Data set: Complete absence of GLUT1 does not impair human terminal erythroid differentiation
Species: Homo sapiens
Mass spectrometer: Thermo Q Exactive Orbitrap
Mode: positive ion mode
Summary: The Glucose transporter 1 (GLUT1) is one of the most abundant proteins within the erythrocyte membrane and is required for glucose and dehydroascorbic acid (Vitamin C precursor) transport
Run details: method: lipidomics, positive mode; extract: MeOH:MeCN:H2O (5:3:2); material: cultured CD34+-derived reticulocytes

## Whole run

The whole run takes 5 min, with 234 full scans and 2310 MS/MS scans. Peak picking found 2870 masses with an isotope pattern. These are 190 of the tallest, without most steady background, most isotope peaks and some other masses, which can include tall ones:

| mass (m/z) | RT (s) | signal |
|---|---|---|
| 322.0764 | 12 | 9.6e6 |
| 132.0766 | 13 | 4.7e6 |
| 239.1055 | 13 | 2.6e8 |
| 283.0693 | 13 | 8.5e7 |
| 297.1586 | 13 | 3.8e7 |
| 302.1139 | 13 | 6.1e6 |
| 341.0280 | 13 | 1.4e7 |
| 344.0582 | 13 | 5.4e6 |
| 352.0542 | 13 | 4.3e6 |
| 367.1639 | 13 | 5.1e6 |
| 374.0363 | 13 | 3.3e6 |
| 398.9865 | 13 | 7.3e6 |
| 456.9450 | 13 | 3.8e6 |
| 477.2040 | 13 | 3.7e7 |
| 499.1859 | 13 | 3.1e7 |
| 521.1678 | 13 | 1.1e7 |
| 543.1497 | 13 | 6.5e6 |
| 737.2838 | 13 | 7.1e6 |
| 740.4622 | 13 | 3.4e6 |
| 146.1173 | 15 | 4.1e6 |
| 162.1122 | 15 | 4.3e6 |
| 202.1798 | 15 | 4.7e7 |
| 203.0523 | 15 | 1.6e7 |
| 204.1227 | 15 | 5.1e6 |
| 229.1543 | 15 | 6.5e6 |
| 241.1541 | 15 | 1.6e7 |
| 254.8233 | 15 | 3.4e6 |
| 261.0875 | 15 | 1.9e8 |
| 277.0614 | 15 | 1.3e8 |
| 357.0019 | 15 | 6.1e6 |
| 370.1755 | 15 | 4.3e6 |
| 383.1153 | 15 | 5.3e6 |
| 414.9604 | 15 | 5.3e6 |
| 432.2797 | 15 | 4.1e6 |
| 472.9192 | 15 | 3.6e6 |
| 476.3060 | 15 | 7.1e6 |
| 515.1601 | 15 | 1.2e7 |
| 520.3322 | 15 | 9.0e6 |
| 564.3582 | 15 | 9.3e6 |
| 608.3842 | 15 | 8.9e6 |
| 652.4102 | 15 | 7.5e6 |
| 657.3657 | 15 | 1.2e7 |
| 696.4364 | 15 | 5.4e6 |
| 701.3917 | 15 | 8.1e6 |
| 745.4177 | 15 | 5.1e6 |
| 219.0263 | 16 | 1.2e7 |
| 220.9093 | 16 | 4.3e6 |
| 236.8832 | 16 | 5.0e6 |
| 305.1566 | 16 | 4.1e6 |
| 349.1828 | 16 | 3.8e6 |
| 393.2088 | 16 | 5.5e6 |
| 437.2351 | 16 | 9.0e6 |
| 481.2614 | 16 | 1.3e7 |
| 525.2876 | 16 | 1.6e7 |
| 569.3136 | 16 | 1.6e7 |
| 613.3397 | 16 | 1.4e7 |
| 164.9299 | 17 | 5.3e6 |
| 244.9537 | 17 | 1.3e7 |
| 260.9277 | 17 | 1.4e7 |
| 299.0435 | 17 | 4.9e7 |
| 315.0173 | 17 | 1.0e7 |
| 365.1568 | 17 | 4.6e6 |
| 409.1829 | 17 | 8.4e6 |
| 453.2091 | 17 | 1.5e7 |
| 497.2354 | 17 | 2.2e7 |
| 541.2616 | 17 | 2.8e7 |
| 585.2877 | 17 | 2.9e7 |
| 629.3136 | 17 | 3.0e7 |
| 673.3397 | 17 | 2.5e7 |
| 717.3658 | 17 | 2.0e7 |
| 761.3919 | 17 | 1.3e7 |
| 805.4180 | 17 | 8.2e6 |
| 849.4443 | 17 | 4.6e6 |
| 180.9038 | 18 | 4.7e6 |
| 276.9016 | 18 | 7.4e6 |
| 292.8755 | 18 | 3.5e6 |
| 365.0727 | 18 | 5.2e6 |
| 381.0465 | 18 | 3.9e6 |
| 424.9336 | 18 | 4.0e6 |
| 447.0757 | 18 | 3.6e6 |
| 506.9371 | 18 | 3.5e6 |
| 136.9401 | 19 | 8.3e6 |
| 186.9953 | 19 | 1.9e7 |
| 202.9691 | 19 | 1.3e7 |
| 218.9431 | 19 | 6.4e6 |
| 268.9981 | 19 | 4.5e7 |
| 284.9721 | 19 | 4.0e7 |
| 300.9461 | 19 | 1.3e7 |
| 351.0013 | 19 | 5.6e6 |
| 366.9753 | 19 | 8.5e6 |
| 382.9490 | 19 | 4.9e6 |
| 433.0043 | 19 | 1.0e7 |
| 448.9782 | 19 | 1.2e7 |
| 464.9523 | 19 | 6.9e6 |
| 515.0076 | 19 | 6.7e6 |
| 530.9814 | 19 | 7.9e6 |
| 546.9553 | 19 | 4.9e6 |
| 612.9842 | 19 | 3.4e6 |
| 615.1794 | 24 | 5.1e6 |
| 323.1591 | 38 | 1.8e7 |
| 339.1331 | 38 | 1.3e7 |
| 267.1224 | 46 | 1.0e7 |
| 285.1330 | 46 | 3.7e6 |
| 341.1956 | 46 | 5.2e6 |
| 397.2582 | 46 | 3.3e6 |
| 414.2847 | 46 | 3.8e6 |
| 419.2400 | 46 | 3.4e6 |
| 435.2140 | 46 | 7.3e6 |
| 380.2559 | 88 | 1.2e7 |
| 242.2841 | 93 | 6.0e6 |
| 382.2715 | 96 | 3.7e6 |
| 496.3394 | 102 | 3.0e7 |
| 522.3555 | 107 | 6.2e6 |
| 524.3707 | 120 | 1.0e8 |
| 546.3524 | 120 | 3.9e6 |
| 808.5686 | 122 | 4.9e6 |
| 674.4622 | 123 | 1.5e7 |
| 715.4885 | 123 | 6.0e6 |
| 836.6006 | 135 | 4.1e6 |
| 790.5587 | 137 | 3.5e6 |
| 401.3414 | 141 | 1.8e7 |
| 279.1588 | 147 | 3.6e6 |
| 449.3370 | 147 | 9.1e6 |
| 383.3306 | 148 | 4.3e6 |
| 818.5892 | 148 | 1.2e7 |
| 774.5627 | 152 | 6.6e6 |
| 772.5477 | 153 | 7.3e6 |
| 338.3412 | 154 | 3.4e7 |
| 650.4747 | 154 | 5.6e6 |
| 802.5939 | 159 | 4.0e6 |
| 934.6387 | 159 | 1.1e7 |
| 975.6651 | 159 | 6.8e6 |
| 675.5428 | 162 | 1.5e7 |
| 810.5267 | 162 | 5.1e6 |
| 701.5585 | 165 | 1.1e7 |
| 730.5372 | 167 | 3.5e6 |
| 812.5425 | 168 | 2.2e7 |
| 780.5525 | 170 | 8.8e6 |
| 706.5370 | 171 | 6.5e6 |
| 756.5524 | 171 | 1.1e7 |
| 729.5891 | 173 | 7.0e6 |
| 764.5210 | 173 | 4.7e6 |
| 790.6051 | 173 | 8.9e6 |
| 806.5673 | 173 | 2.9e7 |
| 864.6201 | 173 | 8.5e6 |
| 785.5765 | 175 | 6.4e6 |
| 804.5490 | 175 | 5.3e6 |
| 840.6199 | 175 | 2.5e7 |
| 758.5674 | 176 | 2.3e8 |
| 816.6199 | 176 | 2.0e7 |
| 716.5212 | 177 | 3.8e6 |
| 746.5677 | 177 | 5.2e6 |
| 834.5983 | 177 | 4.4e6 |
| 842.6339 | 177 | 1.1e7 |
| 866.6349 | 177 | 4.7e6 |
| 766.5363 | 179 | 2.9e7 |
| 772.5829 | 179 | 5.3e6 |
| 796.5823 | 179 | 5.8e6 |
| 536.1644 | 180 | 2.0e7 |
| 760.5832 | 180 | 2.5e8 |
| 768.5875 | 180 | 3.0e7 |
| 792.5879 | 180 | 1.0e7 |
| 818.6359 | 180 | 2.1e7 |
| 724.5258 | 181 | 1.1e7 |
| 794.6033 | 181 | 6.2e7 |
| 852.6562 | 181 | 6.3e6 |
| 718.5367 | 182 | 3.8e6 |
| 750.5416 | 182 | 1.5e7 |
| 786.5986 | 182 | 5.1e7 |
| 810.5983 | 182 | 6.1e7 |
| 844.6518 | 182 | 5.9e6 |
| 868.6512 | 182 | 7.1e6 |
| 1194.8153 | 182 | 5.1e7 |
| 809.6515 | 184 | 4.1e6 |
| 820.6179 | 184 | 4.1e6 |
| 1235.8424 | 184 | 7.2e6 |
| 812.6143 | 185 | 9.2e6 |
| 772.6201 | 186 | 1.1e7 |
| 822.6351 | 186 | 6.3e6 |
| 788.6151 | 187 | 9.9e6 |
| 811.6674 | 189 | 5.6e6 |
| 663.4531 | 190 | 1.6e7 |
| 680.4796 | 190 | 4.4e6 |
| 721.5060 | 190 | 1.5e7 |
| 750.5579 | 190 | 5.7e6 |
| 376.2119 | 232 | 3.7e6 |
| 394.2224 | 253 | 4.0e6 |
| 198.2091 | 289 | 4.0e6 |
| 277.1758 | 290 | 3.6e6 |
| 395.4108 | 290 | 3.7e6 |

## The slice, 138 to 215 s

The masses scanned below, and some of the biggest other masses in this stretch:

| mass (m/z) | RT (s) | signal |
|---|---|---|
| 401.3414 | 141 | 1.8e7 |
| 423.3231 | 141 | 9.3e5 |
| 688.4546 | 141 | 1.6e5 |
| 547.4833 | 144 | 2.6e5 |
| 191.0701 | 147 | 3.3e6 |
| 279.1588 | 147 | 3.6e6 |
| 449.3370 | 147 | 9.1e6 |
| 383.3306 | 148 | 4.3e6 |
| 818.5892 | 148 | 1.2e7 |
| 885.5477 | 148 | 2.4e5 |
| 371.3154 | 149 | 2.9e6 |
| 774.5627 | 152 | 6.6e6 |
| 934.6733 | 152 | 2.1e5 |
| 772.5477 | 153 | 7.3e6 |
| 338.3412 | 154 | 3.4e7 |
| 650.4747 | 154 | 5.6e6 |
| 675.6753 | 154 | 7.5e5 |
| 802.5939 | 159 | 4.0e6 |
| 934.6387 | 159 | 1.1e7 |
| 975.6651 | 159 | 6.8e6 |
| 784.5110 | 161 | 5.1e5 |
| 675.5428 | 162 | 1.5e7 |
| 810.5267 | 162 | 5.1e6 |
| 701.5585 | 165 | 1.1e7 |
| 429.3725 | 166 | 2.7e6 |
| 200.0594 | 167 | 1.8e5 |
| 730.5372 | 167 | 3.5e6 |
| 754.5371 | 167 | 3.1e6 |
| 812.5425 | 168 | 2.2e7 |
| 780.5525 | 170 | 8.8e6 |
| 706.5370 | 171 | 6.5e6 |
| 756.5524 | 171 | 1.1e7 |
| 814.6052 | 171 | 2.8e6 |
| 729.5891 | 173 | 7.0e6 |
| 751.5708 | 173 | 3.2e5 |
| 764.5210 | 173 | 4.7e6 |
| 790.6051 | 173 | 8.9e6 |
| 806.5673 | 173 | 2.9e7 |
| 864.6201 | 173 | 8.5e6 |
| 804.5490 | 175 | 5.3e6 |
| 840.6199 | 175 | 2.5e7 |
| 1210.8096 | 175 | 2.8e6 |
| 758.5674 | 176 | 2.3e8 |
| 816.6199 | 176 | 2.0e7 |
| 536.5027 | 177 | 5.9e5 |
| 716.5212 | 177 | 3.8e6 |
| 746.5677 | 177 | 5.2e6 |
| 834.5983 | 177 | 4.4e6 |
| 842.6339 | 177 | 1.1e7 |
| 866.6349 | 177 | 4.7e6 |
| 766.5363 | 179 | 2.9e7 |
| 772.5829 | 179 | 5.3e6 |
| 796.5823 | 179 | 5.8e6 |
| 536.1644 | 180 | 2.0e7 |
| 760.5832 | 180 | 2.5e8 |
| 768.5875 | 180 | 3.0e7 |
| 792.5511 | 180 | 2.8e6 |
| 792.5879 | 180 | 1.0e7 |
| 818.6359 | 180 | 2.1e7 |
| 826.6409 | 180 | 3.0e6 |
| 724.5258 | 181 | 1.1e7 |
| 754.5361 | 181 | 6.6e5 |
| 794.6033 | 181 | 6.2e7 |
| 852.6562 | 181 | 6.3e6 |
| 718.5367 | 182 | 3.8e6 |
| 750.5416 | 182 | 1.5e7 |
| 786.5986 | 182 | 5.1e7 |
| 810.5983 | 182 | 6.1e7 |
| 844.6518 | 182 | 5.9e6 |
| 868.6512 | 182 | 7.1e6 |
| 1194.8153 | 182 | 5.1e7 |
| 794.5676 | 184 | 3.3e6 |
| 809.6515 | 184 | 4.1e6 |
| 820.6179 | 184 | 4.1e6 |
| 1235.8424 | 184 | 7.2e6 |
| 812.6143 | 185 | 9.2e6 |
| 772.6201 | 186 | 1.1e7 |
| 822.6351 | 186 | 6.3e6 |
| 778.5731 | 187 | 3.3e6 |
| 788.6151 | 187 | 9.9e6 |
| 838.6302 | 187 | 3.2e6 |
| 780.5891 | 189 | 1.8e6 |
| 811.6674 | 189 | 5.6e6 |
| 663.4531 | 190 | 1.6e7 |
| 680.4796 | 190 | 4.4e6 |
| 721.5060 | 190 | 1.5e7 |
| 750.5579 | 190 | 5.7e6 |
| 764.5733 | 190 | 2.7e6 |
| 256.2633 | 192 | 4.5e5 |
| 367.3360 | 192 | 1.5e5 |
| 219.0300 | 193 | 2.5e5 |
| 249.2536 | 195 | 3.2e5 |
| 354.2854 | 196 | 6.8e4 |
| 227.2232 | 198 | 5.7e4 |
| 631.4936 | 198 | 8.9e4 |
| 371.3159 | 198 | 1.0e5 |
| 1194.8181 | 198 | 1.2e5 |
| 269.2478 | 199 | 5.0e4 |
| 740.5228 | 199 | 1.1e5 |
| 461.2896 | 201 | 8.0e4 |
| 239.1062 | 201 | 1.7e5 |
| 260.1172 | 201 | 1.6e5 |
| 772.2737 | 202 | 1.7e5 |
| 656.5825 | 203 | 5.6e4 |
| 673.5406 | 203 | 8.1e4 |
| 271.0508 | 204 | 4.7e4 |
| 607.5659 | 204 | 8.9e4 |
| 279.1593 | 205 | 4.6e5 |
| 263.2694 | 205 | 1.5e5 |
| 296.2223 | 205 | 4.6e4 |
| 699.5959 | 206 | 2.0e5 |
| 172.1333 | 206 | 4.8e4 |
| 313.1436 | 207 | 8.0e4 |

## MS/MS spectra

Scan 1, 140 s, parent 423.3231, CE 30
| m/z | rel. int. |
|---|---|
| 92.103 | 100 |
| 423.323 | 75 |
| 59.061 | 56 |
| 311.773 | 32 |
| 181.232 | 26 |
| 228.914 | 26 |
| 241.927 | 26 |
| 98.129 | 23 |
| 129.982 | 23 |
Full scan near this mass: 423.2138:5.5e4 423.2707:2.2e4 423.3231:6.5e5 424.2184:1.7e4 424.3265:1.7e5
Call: Ion formula C27H44NaO2+; adduct and structure open. Another ion of the same compound would help confirm this. Much of the strong signal is not assigned to this ion.

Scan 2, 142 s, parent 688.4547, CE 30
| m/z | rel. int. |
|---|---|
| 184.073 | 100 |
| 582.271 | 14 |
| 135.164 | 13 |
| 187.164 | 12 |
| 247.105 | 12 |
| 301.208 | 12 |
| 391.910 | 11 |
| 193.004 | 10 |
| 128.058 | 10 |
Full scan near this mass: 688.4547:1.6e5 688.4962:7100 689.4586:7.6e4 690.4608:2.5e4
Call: Likely the lipid PS 30:1 (C36H68NO10P, [M+H-H2O]+).

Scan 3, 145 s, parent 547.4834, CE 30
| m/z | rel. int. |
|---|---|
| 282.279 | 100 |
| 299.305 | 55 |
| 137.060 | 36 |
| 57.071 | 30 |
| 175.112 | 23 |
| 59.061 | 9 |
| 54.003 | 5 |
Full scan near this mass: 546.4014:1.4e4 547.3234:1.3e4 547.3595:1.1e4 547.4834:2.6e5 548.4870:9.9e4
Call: No confident formula. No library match.

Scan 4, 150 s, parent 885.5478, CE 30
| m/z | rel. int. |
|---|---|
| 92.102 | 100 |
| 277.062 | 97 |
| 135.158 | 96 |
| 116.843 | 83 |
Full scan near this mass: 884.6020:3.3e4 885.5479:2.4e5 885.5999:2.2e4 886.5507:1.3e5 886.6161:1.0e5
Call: Ion formula probably C47H82O13P+. A better scan would help confirm this. Much of the strong signal is not assigned to this ion.

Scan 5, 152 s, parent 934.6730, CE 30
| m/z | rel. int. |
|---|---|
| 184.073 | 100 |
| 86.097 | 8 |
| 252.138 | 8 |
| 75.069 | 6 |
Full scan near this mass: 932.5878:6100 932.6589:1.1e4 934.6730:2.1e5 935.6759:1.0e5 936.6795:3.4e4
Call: Assigned product ions: 252.138 C10H23NO4P+, 184.073 C5H15NO4P+, 86.097 C5H12N+. Ion formula probably C50H97NO12P+.

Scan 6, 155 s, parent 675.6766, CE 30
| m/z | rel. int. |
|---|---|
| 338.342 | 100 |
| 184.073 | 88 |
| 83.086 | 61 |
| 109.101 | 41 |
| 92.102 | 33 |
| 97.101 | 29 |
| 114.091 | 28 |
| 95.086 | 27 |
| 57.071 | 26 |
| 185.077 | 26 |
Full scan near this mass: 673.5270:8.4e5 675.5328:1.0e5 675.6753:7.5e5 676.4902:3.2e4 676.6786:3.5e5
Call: Possibly a dimer of the ion at 338.342. No confident formula. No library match.

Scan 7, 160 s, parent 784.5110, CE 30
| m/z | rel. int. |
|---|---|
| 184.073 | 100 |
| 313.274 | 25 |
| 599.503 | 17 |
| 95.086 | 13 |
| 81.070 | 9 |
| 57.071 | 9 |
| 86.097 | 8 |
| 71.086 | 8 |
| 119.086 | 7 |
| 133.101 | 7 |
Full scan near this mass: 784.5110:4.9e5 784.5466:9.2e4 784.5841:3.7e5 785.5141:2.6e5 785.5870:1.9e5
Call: Ion C42H75NO10P+, likely [M+H]+ of C42H74NO10P; structure open. Likely class: Glycerophospholipids.

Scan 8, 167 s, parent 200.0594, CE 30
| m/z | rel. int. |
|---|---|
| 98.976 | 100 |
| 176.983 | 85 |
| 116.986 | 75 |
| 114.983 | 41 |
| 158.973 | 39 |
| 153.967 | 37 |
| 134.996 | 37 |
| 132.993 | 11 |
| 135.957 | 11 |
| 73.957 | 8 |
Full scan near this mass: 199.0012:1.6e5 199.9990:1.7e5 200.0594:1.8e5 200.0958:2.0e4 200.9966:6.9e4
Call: Reads as calcium adduct ion (CaC8H13N2Na+). The spectrum may be mixed.

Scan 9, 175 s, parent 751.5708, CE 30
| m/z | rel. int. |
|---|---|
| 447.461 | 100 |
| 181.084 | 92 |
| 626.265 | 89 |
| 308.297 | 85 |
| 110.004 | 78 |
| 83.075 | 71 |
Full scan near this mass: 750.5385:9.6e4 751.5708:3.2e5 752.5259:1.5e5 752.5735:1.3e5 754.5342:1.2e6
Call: Ion formula probably C41H81N2NaO6P+. A better scan would help confirm this.

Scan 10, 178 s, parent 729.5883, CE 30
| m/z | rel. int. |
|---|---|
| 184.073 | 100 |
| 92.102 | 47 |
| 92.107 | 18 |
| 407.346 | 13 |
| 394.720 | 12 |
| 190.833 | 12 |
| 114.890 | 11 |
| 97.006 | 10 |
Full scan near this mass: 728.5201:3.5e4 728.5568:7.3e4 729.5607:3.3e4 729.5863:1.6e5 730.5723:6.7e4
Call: sphingomyelin; SM 36:2;O2; C41H81N2O6P; [M+H]+.

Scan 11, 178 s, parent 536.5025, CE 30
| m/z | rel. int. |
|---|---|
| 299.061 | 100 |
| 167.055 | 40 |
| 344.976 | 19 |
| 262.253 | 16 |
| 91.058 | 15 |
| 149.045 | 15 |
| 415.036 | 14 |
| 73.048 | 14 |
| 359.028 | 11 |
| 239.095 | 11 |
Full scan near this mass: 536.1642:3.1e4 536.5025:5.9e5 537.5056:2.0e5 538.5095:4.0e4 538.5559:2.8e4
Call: Reads as siloxane background ion.

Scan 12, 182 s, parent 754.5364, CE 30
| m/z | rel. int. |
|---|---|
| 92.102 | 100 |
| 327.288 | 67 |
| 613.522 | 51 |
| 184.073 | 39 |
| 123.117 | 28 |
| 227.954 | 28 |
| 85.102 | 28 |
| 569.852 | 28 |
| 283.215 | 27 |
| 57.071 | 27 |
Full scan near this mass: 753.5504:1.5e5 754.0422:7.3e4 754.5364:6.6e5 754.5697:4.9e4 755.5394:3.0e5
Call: Fragments: 613.522 C40H69O4+, 123.117 C9H15+, 85.102 C6H13+, 57.071 C4H9+. Ion formula probably C42H77NO8P+.

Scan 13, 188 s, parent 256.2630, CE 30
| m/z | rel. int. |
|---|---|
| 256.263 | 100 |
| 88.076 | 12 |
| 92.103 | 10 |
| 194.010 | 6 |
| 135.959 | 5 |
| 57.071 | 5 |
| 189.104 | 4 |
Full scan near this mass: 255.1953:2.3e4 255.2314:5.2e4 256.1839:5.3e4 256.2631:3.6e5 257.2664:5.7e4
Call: Ion formula probably C16H34NO+.

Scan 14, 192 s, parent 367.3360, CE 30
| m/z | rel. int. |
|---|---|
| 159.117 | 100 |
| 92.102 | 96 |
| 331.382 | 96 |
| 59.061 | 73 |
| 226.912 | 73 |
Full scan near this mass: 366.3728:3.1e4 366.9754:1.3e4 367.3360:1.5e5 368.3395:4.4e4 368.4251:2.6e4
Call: Ion formula probably C27H43+. A better scan would help confirm this. Much of the strong signal is not assigned to this ion.

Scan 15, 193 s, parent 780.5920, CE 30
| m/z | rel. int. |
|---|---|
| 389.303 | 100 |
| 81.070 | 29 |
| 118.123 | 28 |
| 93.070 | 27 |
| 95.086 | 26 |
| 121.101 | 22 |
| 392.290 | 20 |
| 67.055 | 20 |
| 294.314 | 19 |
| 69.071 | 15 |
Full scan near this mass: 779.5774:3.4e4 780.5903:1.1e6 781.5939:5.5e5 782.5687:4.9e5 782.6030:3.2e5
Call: Fragment formulas: 121.101 C9H13+, 118.123 C6H16NO+, 95.086 C7H11+, 93.070 C7H9+, 81.070 C6H9+, 67.055 C5H7+. Ion formula C45H83NO7P+; adduct and structure open. Likely class: Glycerophospholipids.

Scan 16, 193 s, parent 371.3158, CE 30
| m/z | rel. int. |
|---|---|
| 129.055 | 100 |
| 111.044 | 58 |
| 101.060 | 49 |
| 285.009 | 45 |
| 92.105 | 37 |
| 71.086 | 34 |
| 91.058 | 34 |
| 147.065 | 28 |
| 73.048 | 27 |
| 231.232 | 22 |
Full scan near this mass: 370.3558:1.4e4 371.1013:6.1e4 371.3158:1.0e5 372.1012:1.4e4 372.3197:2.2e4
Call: [M+H]+ of C22H42O4; probably Di(2-ethylhexyl) adipate, CCCCC(CC)COC(=O)CCCCC(=O)OCC(CC)CCCC or a near isomer.
Candidates for C22H42O4 [M+H]+, with the chance of each:
  Di(2-ethylhexyl) adipate, CCCCC(CC)COC(=O)CCCCC(=O)OCC(CC)CCCC: 29%
  Dioctyl adipate, CCCCCCCCOC(=O)CCCCC(=O)OCCCCCCCC: 13%
  something else: 58%

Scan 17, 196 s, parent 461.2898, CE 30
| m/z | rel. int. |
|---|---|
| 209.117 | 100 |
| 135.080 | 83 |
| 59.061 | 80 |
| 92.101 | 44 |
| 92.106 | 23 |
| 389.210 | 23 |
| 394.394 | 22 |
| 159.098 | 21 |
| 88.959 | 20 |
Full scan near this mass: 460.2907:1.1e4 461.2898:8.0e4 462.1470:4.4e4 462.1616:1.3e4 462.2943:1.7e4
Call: Ion formula probably C27H41O6+. Another ion of the same compound would help confirm this. Much of the strong signal is not assigned to this ion.

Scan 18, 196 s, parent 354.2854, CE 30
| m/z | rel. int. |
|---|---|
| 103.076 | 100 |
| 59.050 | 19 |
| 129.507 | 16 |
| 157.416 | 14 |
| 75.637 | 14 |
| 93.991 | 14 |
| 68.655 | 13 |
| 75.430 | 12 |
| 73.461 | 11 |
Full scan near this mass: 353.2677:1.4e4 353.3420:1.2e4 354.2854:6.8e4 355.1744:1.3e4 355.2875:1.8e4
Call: Ion formula probably C17H40NO6+. Likely class: Organooxygen compounds. A better scan would help confirm this.
Candidates for C17H36O6 [M+NH4]+, with the chance of each:
  CCCCCCOCCOCCOCCOCCOCCOC: 14%
  something else: 86%

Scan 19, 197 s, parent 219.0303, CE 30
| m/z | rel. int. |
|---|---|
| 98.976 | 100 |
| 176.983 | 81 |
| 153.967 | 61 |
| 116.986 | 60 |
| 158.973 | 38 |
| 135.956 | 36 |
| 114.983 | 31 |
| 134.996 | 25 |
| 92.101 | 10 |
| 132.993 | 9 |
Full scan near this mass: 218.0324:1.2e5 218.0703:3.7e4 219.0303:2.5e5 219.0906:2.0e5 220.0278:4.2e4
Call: Reads as inorganic or metal-containing ion. The spectrum may be mixed.

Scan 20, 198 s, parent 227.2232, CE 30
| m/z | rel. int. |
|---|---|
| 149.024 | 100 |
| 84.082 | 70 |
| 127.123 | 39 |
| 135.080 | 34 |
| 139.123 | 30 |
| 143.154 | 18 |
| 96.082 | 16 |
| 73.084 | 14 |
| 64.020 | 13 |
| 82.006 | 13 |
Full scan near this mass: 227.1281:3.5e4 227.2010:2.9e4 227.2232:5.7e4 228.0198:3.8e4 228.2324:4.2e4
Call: Assigned product ions: 143.154 C8H19N2+, 139.123 C8H15N2+, 127.123 C7H15N2+, 96.082 C6H10N+, 84.082 C5H10N+. Ion formula probably C12H27N4+. Much of the strong signal is not assigned to this ion. The spectrum may be mixed.

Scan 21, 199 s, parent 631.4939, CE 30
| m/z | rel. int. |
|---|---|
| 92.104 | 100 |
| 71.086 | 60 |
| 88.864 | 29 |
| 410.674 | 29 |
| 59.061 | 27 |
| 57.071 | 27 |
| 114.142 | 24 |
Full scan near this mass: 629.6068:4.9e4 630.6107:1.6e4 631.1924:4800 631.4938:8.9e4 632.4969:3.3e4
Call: Ion formula probably C39H67O6+. Much of the strong signal is not assigned to this ion.

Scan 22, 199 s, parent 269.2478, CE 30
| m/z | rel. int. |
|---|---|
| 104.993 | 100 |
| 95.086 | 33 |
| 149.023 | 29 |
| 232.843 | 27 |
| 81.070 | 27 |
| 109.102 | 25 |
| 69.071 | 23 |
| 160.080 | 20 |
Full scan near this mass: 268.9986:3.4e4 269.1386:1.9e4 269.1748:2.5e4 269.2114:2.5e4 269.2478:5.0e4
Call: Ion formula probably C17H33O2+. A better scan would help confirm this. Much of the strong signal is not assigned to this ion. The spectrum may be mixed.

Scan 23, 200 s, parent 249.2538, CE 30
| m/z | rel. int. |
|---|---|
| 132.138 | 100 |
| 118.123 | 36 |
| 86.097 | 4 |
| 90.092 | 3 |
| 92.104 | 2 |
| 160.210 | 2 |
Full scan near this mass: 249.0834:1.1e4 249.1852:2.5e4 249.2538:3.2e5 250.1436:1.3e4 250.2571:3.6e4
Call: No confident formula. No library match.

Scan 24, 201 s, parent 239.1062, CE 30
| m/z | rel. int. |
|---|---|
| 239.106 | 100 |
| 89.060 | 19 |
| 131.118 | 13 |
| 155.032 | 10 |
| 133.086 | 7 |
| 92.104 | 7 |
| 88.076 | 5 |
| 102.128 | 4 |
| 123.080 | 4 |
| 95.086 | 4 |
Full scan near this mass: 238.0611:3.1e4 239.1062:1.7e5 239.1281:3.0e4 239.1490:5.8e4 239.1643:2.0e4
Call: Tentatively 4-(2-Hydroxyethyl)-1-piperazineethanesulfonic acid, O=S(=O)(O)CCN1CCN(CCO)CC1 (C8H18N2O4S, [M+H]+). A better scan would help confirm this. The spectrum may be mixed.
Candidates for C8H18N2O4S [M+H]+, with the chance of each:
  4-(2-Hydroxyethyl)-1-piperazineethanesulfonic acid, O=S(=O)(O)CCN1CCN(CCO)CC1: 51%
  something else: 49%

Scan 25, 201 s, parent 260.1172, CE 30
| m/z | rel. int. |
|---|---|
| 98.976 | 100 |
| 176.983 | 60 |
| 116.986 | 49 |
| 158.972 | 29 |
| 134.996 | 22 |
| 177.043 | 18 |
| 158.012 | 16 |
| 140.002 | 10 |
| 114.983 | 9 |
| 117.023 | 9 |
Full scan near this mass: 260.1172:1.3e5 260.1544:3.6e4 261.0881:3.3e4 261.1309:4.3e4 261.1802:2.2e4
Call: Reads as calcium adduct ion (CaC10H22NO4+).

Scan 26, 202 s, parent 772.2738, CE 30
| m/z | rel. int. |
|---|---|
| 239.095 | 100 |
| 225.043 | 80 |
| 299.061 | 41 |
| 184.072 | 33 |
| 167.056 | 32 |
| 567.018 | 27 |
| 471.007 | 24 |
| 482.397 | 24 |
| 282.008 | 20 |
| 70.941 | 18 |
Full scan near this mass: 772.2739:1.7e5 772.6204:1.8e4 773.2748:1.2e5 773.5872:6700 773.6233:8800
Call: Reads as siloxane background ion.

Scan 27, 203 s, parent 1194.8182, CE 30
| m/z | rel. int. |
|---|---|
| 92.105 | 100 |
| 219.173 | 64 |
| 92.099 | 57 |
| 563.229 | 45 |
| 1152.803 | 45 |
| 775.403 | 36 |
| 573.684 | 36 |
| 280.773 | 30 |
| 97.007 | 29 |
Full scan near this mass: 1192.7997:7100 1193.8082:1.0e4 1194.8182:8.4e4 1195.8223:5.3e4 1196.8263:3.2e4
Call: Ion formula probably C73H112NO12+. Much of the strong signal is not assigned to this ion.

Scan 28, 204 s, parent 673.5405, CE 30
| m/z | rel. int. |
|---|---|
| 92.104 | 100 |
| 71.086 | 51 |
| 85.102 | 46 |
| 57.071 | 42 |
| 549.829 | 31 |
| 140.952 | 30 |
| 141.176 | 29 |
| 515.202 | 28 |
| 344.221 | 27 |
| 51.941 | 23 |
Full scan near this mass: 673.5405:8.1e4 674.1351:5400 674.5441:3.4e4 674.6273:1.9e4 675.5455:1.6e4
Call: Assigned product ions: 85.102 C6H13+, 71.086 C5H11+, 57.071 C4H9+. Ion formula probably C42H73O6+. Much of the strong signal is not assigned to this ion.

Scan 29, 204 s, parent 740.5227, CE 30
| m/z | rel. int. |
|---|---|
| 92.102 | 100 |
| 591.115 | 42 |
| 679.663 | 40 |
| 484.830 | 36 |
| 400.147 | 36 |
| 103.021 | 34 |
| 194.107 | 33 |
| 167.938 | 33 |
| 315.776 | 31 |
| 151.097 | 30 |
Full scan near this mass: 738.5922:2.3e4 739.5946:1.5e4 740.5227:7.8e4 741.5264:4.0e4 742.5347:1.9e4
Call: Ion formula probably C41H75NO8P+. Much of the strong signal is not assigned to this ion.

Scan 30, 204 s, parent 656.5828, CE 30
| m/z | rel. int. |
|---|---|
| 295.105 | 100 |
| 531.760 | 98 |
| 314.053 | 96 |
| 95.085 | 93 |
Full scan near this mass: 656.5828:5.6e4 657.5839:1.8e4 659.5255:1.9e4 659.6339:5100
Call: Ion formula probably C39H78NO6+. Much of the strong signal is not assigned to this ion.

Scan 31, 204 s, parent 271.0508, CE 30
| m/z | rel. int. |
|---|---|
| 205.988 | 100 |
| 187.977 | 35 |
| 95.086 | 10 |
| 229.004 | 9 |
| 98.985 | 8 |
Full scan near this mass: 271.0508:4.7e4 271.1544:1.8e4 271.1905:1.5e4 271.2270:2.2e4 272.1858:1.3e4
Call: Reads as inorganic or metal-containing ion. The spectrum may be mixed.

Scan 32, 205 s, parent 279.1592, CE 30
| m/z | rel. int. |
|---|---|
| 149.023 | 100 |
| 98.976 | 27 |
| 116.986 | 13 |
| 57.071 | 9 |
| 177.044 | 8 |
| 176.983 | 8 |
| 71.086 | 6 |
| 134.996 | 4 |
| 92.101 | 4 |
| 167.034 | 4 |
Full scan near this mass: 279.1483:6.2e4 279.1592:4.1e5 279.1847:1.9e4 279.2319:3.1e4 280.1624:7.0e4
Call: Tentatively MEHP, CCCCC(CC)COC(=O)c1ccccc1C(=O)O (C16H22O4, [M+H]+). Likely class: Benzene and substituted derivatives.
Candidates for C16H22O4 [M+H]+, with the chance of each:
  MEHP, CCCCC(CC)COC(=O)c1ccccc1C(=O)O: 55%
  Dibutyl phthalate, CCCCOC(=O)c1ccccc1C(=O)OCCCC: 8%
  Octyl hydrogen phthalate, CCCCCCCCOC(=O)c1ccccc1C(=O)O: 6%
  Diisobutyl phthalate, CC(C)COC(=O)c1ccccc1C(=O)OCC(C)C: 4%
  something else: 27%

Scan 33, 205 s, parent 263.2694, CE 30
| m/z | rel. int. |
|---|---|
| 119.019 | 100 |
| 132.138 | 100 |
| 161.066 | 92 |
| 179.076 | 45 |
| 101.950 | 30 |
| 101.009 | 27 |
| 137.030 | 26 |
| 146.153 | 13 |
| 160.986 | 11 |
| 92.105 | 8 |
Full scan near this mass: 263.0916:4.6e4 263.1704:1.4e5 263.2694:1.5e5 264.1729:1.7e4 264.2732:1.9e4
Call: Ion formula probably C14H35N2O2+. Much of the strong signal is not assigned to this ion. The spectrum may be mixed.

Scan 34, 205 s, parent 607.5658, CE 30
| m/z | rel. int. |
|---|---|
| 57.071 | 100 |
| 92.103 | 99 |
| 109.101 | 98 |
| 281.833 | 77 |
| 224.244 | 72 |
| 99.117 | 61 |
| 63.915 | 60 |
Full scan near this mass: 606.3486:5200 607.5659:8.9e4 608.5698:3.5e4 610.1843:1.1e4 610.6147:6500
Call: Ion C39H75O4+, likely [M+H-H2O]+ of C39H76O5; structure open. Much of the strong signal is not assigned to this ion.

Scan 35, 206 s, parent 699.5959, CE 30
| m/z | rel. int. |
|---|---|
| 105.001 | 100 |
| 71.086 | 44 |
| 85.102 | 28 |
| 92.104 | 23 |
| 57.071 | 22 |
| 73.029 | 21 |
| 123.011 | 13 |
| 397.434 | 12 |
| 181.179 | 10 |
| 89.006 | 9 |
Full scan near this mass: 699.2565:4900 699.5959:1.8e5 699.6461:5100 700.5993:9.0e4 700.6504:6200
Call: Ion C42H83O5S+, likely [M+H]+ of C42H82O5S; structure open. A better scan would help confirm this.

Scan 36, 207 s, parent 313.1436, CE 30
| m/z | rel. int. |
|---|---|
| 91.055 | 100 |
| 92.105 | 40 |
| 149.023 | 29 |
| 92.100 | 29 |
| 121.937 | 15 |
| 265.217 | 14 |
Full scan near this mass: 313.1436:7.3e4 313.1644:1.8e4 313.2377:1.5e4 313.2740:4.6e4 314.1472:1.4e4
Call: [M+H]+ of C19H20O4; a weak lead is Benzyl butyl phthalate, CCCCOC(=O)c1ccccc1C(=O)OCc1ccccc1 or something close to it. Likely class: Benzene and substituted derivatives. A better scan would help confirm this. The spectrum may be mixed.

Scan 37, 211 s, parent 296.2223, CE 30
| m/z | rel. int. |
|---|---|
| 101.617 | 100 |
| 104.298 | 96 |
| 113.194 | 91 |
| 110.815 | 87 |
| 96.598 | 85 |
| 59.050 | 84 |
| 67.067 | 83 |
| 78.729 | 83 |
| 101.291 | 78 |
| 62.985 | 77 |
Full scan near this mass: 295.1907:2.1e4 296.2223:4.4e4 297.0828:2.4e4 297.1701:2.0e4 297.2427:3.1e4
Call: Ion formula probably C17H30NO3+. Much of the strong signal is not assigned to this ion.

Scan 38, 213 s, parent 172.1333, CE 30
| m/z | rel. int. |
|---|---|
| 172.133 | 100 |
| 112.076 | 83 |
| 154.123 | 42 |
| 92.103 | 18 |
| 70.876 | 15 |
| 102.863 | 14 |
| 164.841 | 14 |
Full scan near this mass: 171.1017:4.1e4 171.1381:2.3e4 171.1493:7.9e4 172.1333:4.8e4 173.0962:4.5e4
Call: Precursor loses H2O to 154.123. Ion C9H18NO2+, likely [M+H]+ of C9H17NO2; structure open.
Candidates for C9H17NO2 [M+H]+, with the chance of each:
  gabapentin, NCC1(CC(=O)O)CCCCC1: 16%
  something else: 84%

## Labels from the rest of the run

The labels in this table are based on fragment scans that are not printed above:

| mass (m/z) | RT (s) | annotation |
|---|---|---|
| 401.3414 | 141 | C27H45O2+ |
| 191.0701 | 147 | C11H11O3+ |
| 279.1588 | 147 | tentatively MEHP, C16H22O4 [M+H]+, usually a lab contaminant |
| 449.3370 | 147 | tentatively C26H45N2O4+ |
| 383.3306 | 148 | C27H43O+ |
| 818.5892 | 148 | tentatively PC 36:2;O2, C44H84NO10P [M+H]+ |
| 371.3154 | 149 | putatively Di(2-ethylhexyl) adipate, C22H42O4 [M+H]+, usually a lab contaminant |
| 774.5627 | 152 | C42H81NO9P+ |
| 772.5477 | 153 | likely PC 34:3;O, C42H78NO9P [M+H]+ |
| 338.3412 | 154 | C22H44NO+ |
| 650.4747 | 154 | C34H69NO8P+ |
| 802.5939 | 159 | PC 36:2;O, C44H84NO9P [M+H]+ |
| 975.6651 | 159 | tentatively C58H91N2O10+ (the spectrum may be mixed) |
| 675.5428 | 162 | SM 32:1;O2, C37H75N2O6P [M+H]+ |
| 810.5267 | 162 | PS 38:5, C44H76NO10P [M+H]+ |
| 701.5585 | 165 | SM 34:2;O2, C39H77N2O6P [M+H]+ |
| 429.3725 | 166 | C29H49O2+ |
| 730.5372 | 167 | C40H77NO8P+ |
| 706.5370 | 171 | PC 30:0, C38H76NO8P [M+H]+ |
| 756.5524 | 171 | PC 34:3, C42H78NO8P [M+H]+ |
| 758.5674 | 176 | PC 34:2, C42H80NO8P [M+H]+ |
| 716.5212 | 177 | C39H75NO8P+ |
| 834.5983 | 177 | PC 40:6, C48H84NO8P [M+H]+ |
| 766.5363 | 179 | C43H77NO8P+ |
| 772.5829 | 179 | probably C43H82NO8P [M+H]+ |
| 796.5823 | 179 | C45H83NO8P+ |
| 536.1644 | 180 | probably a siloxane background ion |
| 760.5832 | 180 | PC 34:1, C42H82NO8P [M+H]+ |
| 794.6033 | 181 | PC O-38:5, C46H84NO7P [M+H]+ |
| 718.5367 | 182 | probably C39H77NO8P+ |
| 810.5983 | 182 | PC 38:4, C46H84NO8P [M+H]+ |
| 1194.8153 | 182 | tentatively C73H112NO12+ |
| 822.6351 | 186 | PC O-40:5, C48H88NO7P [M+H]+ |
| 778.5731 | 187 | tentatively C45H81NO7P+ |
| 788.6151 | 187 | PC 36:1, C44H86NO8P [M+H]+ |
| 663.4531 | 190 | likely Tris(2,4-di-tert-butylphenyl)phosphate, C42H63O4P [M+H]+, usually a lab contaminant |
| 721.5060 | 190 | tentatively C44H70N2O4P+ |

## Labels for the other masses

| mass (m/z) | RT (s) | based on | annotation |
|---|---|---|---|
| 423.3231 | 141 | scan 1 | probably C27H44NaO2+ (the spectrum may be mixed) |
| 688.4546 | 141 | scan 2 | likely PS 30:1, C36H68NO10P [M+H-H2O]+ |
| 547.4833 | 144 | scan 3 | unlabelled |
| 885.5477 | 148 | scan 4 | tentatively C47H82O13P+ (the spectrum may be mixed) |
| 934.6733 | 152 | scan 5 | tentatively C50H97NO12P+ |
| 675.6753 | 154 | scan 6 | unlabelled |
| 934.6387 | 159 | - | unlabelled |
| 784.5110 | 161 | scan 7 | probably C42H74NO10P [M+H]+ |
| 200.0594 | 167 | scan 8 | probably a calcium adduct ion |
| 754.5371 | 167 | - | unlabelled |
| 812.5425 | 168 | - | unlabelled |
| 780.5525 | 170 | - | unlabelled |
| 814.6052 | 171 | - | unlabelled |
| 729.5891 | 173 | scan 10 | SM 36:2;O2, C41H81N2O6P [M+H]+ |
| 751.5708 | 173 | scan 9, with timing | probably [M+Na]+ of the molecule that gives 729.5891 (SM 36:2;O2) |
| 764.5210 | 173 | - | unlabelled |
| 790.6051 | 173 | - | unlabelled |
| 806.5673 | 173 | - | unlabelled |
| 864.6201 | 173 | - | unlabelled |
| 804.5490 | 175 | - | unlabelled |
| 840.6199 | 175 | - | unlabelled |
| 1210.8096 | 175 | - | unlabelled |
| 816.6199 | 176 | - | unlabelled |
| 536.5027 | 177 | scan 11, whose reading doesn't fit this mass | unlabelled |
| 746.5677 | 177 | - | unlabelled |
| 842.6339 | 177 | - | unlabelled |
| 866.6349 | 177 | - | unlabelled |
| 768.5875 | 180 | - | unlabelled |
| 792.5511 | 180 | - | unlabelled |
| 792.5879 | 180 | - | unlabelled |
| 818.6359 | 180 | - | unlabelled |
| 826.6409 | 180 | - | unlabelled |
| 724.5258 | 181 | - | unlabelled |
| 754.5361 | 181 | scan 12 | tentatively C42H77NO8P+ |
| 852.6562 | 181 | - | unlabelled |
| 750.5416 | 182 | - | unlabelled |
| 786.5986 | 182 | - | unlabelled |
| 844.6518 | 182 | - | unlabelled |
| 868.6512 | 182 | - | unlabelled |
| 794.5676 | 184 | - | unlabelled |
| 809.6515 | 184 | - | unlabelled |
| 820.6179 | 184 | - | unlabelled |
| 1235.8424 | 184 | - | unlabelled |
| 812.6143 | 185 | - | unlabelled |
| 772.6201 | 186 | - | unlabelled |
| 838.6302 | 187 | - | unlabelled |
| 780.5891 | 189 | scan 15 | C45H83NO7P+ |
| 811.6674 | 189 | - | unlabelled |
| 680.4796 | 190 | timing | probably [M+NH4]+ of the molecule that gives 663.4531 (likely Tris(2,4-di-tert-butylphenyl)phosphate), usually a lab contaminant |
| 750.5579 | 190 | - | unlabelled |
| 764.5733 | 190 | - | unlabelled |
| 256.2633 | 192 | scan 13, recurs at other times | tentatively C16H34NO+ (perhaps background, or a peak's tail) |
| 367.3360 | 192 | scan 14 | tentatively C27H43+ (the spectrum may be mixed) |
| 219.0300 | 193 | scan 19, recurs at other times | probably an inorganic or metal-containing ion (perhaps background, or a peak's tail) |
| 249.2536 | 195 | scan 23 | unlabelled |
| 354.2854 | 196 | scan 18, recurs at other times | tentatively C17H40NO6+ (perhaps background, or a peak's tail) |
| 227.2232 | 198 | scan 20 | tentatively C12H27N4+ (the spectrum may be mixed) |
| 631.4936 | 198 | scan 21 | tentatively C39H67O6+ (the spectrum may be mixed) |
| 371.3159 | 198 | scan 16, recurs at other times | likely Di(2-ethylhexyl) adipate or an isomer, C22H42O4 [M+H]+, usually a lab contaminant (perhaps background, or a peak's tail) |
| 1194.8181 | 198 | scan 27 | tentatively C73H112NO12+ (the spectrum may be mixed) |
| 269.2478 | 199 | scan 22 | tentatively C17H33O2+ (the spectrum may be mixed) |
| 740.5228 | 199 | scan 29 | tentatively C41H75NO8P+ (the spectrum may be mixed) |
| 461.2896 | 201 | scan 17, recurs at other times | tentatively C27H41O6+ (the spectrum may be mixed) (perhaps background, or a peak's tail) |
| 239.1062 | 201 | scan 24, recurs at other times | tentatively 4-(2-Hydroxyethyl)-1-piperazineethanesulfonic acid, C8H18N2O4S [M+H]+ (the spectrum may be mixed), usually a lab contaminant (perhaps background, or a peak's tail) |
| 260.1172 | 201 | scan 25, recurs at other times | probably a calcium adduct ion (perhaps background, or a peak's tail) |
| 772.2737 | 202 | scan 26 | probably a siloxane background ion |
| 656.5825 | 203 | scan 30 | tentatively C39H78NO6+ (the spectrum may be mixed) |
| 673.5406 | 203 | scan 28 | tentatively C42H73O6+ (the spectrum may be mixed) |
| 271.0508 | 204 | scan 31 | probably an inorganic or metal-containing ion |
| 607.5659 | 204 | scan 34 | probably C39H76O5 [M+H-H2O]+ (the spectrum may be mixed) |
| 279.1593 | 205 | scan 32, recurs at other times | tentatively MEHP, C16H22O4 [M+H]+, usually a lab contaminant (perhaps background, or a peak's tail) |
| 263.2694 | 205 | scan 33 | tentatively C14H35N2O2+ (the spectrum may be mixed) |
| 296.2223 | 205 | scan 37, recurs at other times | tentatively C17H30NO3+ (the spectrum may be mixed) (perhaps background, or a peak's tail) |
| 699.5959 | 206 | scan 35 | probably C42H82O5S [M+H]+ |
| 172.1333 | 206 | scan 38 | probably C9H17NO2 [M+H]+ |
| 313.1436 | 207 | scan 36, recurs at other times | tentatively Benzyl butyl phthalate or an isomer, C19H20O4 [M+H]+ (the spectrum may be mixed), usually a lab contaminant (perhaps background, or a peak's tail) |

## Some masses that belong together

- At 173 s, 2 masses probably come from one molecule, SM 36:2;O2 (C41H81N2O6P): 729.5891 [M+H]+ and 751.5708 [M+Na]+.
- At 190 s, 2 masses probably come from one molecule, likely Tris(2,4-di-tert-butylphenyl)phosphate (C42H63O4P), usually a lab contaminant: 663.4531 [M+H]+ and 680.4796 [M+NH4]+.